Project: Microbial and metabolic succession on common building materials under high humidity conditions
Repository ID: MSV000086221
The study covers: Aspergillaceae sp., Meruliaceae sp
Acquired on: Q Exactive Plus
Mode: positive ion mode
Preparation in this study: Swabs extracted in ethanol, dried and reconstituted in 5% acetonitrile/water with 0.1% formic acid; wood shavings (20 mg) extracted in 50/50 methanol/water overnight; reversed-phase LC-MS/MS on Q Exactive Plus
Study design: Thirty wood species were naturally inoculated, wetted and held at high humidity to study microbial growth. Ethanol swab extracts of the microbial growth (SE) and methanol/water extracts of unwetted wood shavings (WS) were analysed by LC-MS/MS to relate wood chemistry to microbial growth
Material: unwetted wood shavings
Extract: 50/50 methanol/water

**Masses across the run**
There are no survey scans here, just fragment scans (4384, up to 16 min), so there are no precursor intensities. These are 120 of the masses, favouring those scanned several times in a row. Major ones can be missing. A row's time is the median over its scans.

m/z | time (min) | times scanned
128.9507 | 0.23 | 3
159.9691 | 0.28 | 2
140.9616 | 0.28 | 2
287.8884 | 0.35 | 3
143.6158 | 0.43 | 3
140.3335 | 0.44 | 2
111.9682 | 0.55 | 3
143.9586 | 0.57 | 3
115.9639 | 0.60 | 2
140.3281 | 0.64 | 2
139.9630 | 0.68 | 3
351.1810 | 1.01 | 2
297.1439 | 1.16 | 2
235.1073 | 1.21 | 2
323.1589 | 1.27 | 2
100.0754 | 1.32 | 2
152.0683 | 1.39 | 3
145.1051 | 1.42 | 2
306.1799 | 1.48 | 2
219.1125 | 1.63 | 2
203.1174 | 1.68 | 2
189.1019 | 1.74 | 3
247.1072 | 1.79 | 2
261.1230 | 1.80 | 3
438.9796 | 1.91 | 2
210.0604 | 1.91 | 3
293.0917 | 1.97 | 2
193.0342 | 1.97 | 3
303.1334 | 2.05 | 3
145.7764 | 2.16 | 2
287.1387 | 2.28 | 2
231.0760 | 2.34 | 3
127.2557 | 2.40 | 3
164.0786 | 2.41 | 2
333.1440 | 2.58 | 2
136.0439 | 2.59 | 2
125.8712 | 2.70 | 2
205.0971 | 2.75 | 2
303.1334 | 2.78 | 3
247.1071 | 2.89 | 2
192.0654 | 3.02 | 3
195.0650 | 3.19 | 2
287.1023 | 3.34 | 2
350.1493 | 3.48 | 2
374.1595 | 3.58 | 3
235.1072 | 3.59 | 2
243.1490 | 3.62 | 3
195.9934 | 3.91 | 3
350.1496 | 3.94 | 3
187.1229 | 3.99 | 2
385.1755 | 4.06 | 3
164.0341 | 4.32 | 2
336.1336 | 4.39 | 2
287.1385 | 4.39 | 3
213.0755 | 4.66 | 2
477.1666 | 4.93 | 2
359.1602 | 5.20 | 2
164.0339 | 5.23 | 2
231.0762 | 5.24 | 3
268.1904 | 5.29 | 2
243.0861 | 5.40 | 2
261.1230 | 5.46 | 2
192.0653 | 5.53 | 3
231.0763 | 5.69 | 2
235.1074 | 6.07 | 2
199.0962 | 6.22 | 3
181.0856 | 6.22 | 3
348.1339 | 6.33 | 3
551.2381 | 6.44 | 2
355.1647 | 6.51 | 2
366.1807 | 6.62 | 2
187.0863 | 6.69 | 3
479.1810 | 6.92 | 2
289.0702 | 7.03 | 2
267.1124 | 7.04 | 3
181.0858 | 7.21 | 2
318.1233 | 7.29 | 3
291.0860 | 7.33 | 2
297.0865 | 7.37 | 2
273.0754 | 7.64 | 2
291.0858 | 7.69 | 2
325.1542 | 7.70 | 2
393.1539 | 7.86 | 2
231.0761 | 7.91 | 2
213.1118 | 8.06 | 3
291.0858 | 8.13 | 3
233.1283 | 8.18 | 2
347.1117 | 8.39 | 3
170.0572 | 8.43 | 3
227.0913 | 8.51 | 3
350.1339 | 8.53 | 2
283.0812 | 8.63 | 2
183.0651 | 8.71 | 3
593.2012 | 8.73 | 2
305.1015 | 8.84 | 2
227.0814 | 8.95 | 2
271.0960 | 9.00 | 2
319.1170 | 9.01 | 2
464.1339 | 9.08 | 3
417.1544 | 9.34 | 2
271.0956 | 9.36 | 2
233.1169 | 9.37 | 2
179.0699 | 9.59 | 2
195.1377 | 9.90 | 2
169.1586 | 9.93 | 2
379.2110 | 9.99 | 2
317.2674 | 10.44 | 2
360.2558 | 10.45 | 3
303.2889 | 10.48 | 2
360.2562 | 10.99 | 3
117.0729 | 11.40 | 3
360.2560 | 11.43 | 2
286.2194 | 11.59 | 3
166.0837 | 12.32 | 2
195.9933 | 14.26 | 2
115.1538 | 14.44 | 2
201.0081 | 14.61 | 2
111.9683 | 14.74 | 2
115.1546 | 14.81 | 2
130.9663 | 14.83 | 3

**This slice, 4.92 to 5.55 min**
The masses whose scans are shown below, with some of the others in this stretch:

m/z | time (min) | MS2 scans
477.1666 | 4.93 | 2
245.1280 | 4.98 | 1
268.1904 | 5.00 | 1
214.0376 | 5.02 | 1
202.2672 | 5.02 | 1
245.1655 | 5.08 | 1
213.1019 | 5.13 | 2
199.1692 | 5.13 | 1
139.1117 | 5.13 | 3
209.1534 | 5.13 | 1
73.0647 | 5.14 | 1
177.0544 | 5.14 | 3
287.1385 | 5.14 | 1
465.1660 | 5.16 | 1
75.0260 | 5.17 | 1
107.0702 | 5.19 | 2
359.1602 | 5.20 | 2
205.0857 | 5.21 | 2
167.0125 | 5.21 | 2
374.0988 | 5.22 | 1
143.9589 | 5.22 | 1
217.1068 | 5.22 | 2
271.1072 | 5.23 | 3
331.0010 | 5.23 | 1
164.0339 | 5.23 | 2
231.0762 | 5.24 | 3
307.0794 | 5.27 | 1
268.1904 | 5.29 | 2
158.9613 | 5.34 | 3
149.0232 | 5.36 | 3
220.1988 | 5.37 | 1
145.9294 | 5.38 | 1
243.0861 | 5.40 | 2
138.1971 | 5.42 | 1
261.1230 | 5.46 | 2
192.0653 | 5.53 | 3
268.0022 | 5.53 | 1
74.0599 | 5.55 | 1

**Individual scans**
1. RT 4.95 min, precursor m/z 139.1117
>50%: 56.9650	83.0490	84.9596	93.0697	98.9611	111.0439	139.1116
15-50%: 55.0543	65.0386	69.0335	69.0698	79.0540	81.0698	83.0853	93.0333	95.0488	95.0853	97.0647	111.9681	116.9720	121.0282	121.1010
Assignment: Ion formula C9H15O+; adduct and structure open.
Peak formulas, by exact mass:
55.0543 = C4H7+
65.0386 = C5H5+
69.0335 = C4H5O+
69.0698 = C5H9+
79.0540 = C6H7+
81.0698 = C6H9+
83.0490 = C5H7O+
83.0853 = C6H11+
93.0697 = C7H9+
95.0488 = C6H7O+
95.0853 = C7H11+
97.0647 = C6H9O+
121.1010 = C9H13+
139.1116 = C9H15O+ (precursor)

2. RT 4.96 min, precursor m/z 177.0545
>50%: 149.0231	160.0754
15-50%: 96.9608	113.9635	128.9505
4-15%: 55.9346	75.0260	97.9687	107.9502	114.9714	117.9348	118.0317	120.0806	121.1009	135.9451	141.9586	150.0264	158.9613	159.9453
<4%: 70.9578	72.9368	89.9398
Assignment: Tentatively Monoethyl phthalate, CCOC(=O)c1ccccc1C(=O)O (C10H10O4, [M+H-H2O]+). Some main peaks are unassigned, so the spectrum may be mixed.

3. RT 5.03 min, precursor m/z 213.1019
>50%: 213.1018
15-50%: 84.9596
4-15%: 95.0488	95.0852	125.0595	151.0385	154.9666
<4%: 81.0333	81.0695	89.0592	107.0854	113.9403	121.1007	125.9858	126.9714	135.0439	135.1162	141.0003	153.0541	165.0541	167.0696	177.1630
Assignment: Small ions: 135.1162 C10H15+, 121.1007 C9H13+, 107.0854 C8H11+, 95.0852 C7H11+, 81.0695 C6H9+.

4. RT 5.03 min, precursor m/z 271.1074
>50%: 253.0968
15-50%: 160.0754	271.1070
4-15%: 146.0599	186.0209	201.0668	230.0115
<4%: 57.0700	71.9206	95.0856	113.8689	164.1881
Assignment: Ion C15H15N2O3+, likely [M+H]+ of C15H14N2O3; structure open.
Candidates for C15H14N2O3 [M+H]+, with the chance of each:
O=C(NCCc1c[nH]c2ccc(O)cc12)c1ccco1 (in silico) 14%
Cn1c2c(c(=O)c3ccccc31)C(=O)N1CCCC21O 6%
other 80%
Peak formulas, by exact mass:
146.0599 = C9H8NO+
160.0754 = C10H10NO+
253.0968 = C15H13N2O2+
271.1070 = C15H15N2O3+ (precursor)

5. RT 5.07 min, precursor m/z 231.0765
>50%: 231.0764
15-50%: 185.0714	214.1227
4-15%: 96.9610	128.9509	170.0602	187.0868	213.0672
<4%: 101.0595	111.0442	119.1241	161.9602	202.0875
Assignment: Ion formula C12H11N2O3+; adduct and structure open. This scan alone may not settle the call.

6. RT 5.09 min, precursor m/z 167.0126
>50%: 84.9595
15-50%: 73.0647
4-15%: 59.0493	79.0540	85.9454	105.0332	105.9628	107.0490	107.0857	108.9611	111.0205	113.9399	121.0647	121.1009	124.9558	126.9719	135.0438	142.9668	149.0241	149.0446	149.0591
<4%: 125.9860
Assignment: Small ions: 59.0493 C3H7O+.

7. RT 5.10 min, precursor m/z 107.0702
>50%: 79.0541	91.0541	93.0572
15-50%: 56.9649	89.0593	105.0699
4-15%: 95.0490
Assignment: Ion formula C4H11O3+; adduct and structure open. Some main peaks are unassigned, so the spectrum may be mixed.

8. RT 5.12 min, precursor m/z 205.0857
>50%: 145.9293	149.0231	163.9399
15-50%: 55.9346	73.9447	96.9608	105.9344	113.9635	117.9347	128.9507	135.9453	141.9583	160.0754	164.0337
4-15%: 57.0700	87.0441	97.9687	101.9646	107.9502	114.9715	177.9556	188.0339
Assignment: Ion formula probably C12H13O3+. Some main peaks are unassigned, so the spectrum may be mixed.

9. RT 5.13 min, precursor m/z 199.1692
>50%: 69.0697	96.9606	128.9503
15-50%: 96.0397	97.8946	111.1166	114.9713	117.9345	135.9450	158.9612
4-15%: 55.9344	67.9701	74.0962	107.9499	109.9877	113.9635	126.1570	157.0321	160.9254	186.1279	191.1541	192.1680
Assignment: Ion formula probably C12H23O2+. Some main peaks are unassigned, so the spectrum may be mixed.

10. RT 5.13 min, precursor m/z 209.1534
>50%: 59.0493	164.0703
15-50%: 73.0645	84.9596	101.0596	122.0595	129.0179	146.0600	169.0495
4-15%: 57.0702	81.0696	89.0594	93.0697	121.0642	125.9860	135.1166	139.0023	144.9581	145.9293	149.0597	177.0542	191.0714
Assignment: Ion formula probably C13H21O2+. Some main peaks are unassigned, so the spectrum may be mixed.

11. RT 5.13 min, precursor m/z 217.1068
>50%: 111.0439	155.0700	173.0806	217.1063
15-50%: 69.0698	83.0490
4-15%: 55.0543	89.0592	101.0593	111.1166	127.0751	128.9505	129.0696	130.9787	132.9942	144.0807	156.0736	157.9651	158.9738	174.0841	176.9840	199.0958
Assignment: Tentatively Lactone G (AA-DEG), O=C1CCCCC(=O)OCCOCCO1 (C10H16O5, [M+H]+).
Candidates for C10H16O5 [M+H]+, with the chance of each:
Lactone G (AA-DEG), O=C1CCCCC(=O)OCCOCCO1 60%
other 40%
Peak formulas, by exact mass:
55.0543 = C4H7+
69.0698 = C5H9+
83.0490 = C5H7O+
89.0592 = C4H9O2+
101.0593 = C5H9O2+
111.0439 = C6H7O2+
111.1166 = C8H15+
127.0751 = C7H11O2+
155.0700 = C8H11O3+
173.0806 = C8H13O4+
199.0958 = C10H15O4+
217.1063 = C10H17O5+ (precursor)

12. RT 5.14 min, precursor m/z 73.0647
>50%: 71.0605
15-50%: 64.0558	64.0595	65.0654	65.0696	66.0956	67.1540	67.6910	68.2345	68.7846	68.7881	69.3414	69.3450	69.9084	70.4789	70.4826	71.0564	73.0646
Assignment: Ion formula probably C4H9O+. May be an in-source fragment.

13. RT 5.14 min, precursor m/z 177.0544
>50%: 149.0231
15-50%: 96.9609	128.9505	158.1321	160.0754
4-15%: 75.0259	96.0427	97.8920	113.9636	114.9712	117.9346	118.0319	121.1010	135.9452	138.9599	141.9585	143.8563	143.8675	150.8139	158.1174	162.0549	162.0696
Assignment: Likely Monoethyl phthalate, CCOC(=O)c1ccccc1C(=O)O or a close isomer (C10H10O4, [M+H-H2O]+). Some main peaks are unassigned, so the spectrum may be mixed.

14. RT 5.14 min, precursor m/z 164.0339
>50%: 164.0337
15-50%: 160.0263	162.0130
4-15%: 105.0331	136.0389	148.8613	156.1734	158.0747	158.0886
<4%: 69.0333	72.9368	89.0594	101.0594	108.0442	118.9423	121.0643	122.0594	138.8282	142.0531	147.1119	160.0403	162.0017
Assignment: Ion formula probably C8H6NO3+.

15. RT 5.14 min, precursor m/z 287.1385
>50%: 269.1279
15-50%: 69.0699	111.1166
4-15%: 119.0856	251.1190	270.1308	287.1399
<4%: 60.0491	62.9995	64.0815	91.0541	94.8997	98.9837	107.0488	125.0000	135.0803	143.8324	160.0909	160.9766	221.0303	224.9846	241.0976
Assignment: Ion C16H19N2O3+, likely [M+H]+ of C16H18N2O3; structure open.
Candidates for C16H18N2O3 [M+H]+, with the chance of each:
Pilosine, Cn1cncc1CC1COC(=O)C1C(O)c1ccccc1 17%
Epiisopiloturine, Cn1cnc(CC2COC(=O)C2C(O)c2ccccc2)c1 5%
other 78%
Peak formulas, by exact mass:
69.0699 = C5H9+
111.1166 = C8H15+
119.0856 = C9H11+
269.1279 = C16H17N2O2+
287.1399 = C16H19N2O3+ (precursor)

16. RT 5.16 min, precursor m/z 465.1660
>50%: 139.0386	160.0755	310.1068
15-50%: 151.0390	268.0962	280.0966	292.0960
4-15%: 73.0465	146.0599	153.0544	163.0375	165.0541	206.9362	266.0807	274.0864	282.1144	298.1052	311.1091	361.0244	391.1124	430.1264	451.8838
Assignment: Ion formula probably C25H25N2O7+.
Peak formulas, by exact mass:
139.0386 = C7H7O3+
146.0599 = C9H8NO+
151.0390 = C8H7O3+
153.0544 = C8H9O3+
160.0755 = C10H10NO+
165.0541 = C9H9O3+
266.0807 = C16H12NO3+
268.0962 = C16H14NO3+
274.0864 = C18H12NO2+
280.0966 = C17H14NO3+
282.1144 = C20H14N2+•
292.0960 = C18H14NO3+
310.1068 = C18H16NO4+
430.1264 = C25H20NO6+

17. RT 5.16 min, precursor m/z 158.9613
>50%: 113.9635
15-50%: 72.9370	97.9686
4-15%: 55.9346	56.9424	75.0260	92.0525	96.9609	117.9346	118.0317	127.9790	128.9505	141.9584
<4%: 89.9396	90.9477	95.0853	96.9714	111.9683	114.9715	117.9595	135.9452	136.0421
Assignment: Likely salt cluster ion.

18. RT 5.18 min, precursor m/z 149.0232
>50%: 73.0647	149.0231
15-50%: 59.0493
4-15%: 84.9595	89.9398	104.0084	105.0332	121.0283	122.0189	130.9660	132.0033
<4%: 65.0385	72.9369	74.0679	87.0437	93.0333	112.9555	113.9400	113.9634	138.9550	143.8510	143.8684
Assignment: Ion formula probably C8H5O3+. Another ion of the same compound would help confirm this.

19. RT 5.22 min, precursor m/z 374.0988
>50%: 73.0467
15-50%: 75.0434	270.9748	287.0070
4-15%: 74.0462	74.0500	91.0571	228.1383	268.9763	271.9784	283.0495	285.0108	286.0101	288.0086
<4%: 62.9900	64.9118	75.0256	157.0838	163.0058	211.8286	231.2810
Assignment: Likely metal adduct ion.

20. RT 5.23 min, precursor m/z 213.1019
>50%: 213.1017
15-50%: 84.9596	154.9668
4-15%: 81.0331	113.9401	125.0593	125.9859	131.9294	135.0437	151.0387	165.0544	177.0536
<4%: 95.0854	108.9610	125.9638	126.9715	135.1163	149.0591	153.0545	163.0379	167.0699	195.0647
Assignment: Small ions: 135.1163 C10H15+, 95.0854 C7H11+.

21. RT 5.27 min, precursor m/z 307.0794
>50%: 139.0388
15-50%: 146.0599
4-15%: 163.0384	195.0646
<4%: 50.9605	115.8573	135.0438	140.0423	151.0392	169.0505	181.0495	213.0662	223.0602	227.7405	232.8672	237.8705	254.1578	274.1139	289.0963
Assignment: Likely Epigallocatechin, Oc1cc(O)c2c(c1)OC(c1cc(O)c(O)c(O)c1)C(O)C2 or a close isomer (C15H14O7, [M+H]+). Likely class: Flavonoids.
Candidates for C15H14O7 [M+H]+, with the chance of each:
Epigallocatechin, Oc1cc(O)c2c(c1)OC(c1cc(O)c(O)c(O)c1)C(O)C2 43%
other 57%
Peak formulas, by exact mass:
139.0388 = C7H7O3+
163.0384 = C9H7O3+
195.0646 = C10H11O4+

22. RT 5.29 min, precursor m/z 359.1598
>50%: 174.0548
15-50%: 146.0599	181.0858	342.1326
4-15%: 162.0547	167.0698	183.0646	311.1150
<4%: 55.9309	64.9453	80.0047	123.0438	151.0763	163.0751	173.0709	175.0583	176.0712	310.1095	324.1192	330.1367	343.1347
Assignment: Ion formula C19H23N2O5+; adduct and structure open.
Peak formulas, by exact mass:
146.0599 = C9H8NO+
162.0547 = C9H8NO2+
167.0698 = C9H11O3+
174.0548 = C10H8NO2+
181.0858 = C10H13O3+
183.0646 = C9H11O4+
342.1326 = C19H20NO5+

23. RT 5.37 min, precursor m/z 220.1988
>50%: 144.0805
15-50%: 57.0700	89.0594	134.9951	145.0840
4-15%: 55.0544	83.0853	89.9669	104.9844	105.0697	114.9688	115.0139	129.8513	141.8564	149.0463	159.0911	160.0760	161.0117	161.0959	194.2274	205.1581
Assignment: No annotation.

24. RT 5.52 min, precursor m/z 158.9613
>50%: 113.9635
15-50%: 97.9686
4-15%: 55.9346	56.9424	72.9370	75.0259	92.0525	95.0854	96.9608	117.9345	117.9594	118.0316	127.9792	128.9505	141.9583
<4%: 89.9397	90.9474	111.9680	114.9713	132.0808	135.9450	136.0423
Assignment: Likely inorganic or metal-containing ion.

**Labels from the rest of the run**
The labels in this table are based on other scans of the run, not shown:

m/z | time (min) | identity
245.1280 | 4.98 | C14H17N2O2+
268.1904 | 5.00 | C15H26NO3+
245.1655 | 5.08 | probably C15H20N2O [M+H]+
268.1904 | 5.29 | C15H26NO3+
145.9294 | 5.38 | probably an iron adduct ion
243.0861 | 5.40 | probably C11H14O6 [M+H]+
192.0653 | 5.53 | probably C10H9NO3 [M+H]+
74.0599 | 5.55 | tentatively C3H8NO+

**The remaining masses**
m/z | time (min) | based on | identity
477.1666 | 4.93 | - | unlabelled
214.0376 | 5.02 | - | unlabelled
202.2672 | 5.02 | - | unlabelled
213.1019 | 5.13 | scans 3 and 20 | unlabelled
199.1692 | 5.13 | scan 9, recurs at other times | tentatively C12H23O2+ (the spectrum may be mixed) (perhaps background, or a peak's tail)
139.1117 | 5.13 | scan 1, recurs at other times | C9H15O+ (perhaps background, or a peak's tail)
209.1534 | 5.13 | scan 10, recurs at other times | tentatively C13H21O2+ (the spectrum may be mixed) (perhaps background, or a peak's tail)
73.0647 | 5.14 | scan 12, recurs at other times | tentatively C4H9O+ (perhaps background, or a peak's tail)
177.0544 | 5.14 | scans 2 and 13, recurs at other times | likely Monoethyl phthalate or an isomer, C10H10O4 [M+H-H2O]+ (the spectrum may be mixed), usually a lab contaminant (perhaps background, or a peak's tail)
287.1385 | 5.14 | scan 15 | probably C16H18N2O3 [M+H]+
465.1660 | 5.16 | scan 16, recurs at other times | tentatively C25H25N2O7+ (perhaps background, or a peak's tail)
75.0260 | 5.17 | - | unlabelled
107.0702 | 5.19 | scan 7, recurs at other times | probably C4H11O3+ (the spectrum may be mixed) (perhaps background, or a peak's tail)
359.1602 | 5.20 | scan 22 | C19H23N2O5+
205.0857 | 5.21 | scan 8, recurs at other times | tentatively C12H13O3+ (the spectrum may be mixed) (perhaps background, or a peak's tail)
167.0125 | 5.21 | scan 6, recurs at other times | unlabelled (perhaps background, or a peak's tail)
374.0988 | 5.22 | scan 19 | probably a metal adduct ion
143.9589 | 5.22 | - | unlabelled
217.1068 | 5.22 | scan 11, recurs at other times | tentatively Lactone G (AA-DEG), C10H16O5 [M+H]+, usually a lab contaminant (perhaps background, or a peak's tail)
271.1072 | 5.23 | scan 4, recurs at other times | probably C15H14N2O3 [M+H]+ (perhaps background, or a peak's tail)
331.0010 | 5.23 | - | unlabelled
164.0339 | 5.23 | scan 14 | tentatively C8H6NO3+
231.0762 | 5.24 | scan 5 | probably C12H11N2O3+
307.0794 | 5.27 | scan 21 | likely Epigallocatechin or an isomer, C15H14O7 [M+H]+
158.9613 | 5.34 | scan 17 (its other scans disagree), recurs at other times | probably a salt cluster ion (perhaps background, or a peak's tail)
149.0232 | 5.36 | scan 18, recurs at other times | tentatively C8H5O3+ (perhaps background, or a peak's tail)
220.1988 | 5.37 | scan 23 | unlabelled
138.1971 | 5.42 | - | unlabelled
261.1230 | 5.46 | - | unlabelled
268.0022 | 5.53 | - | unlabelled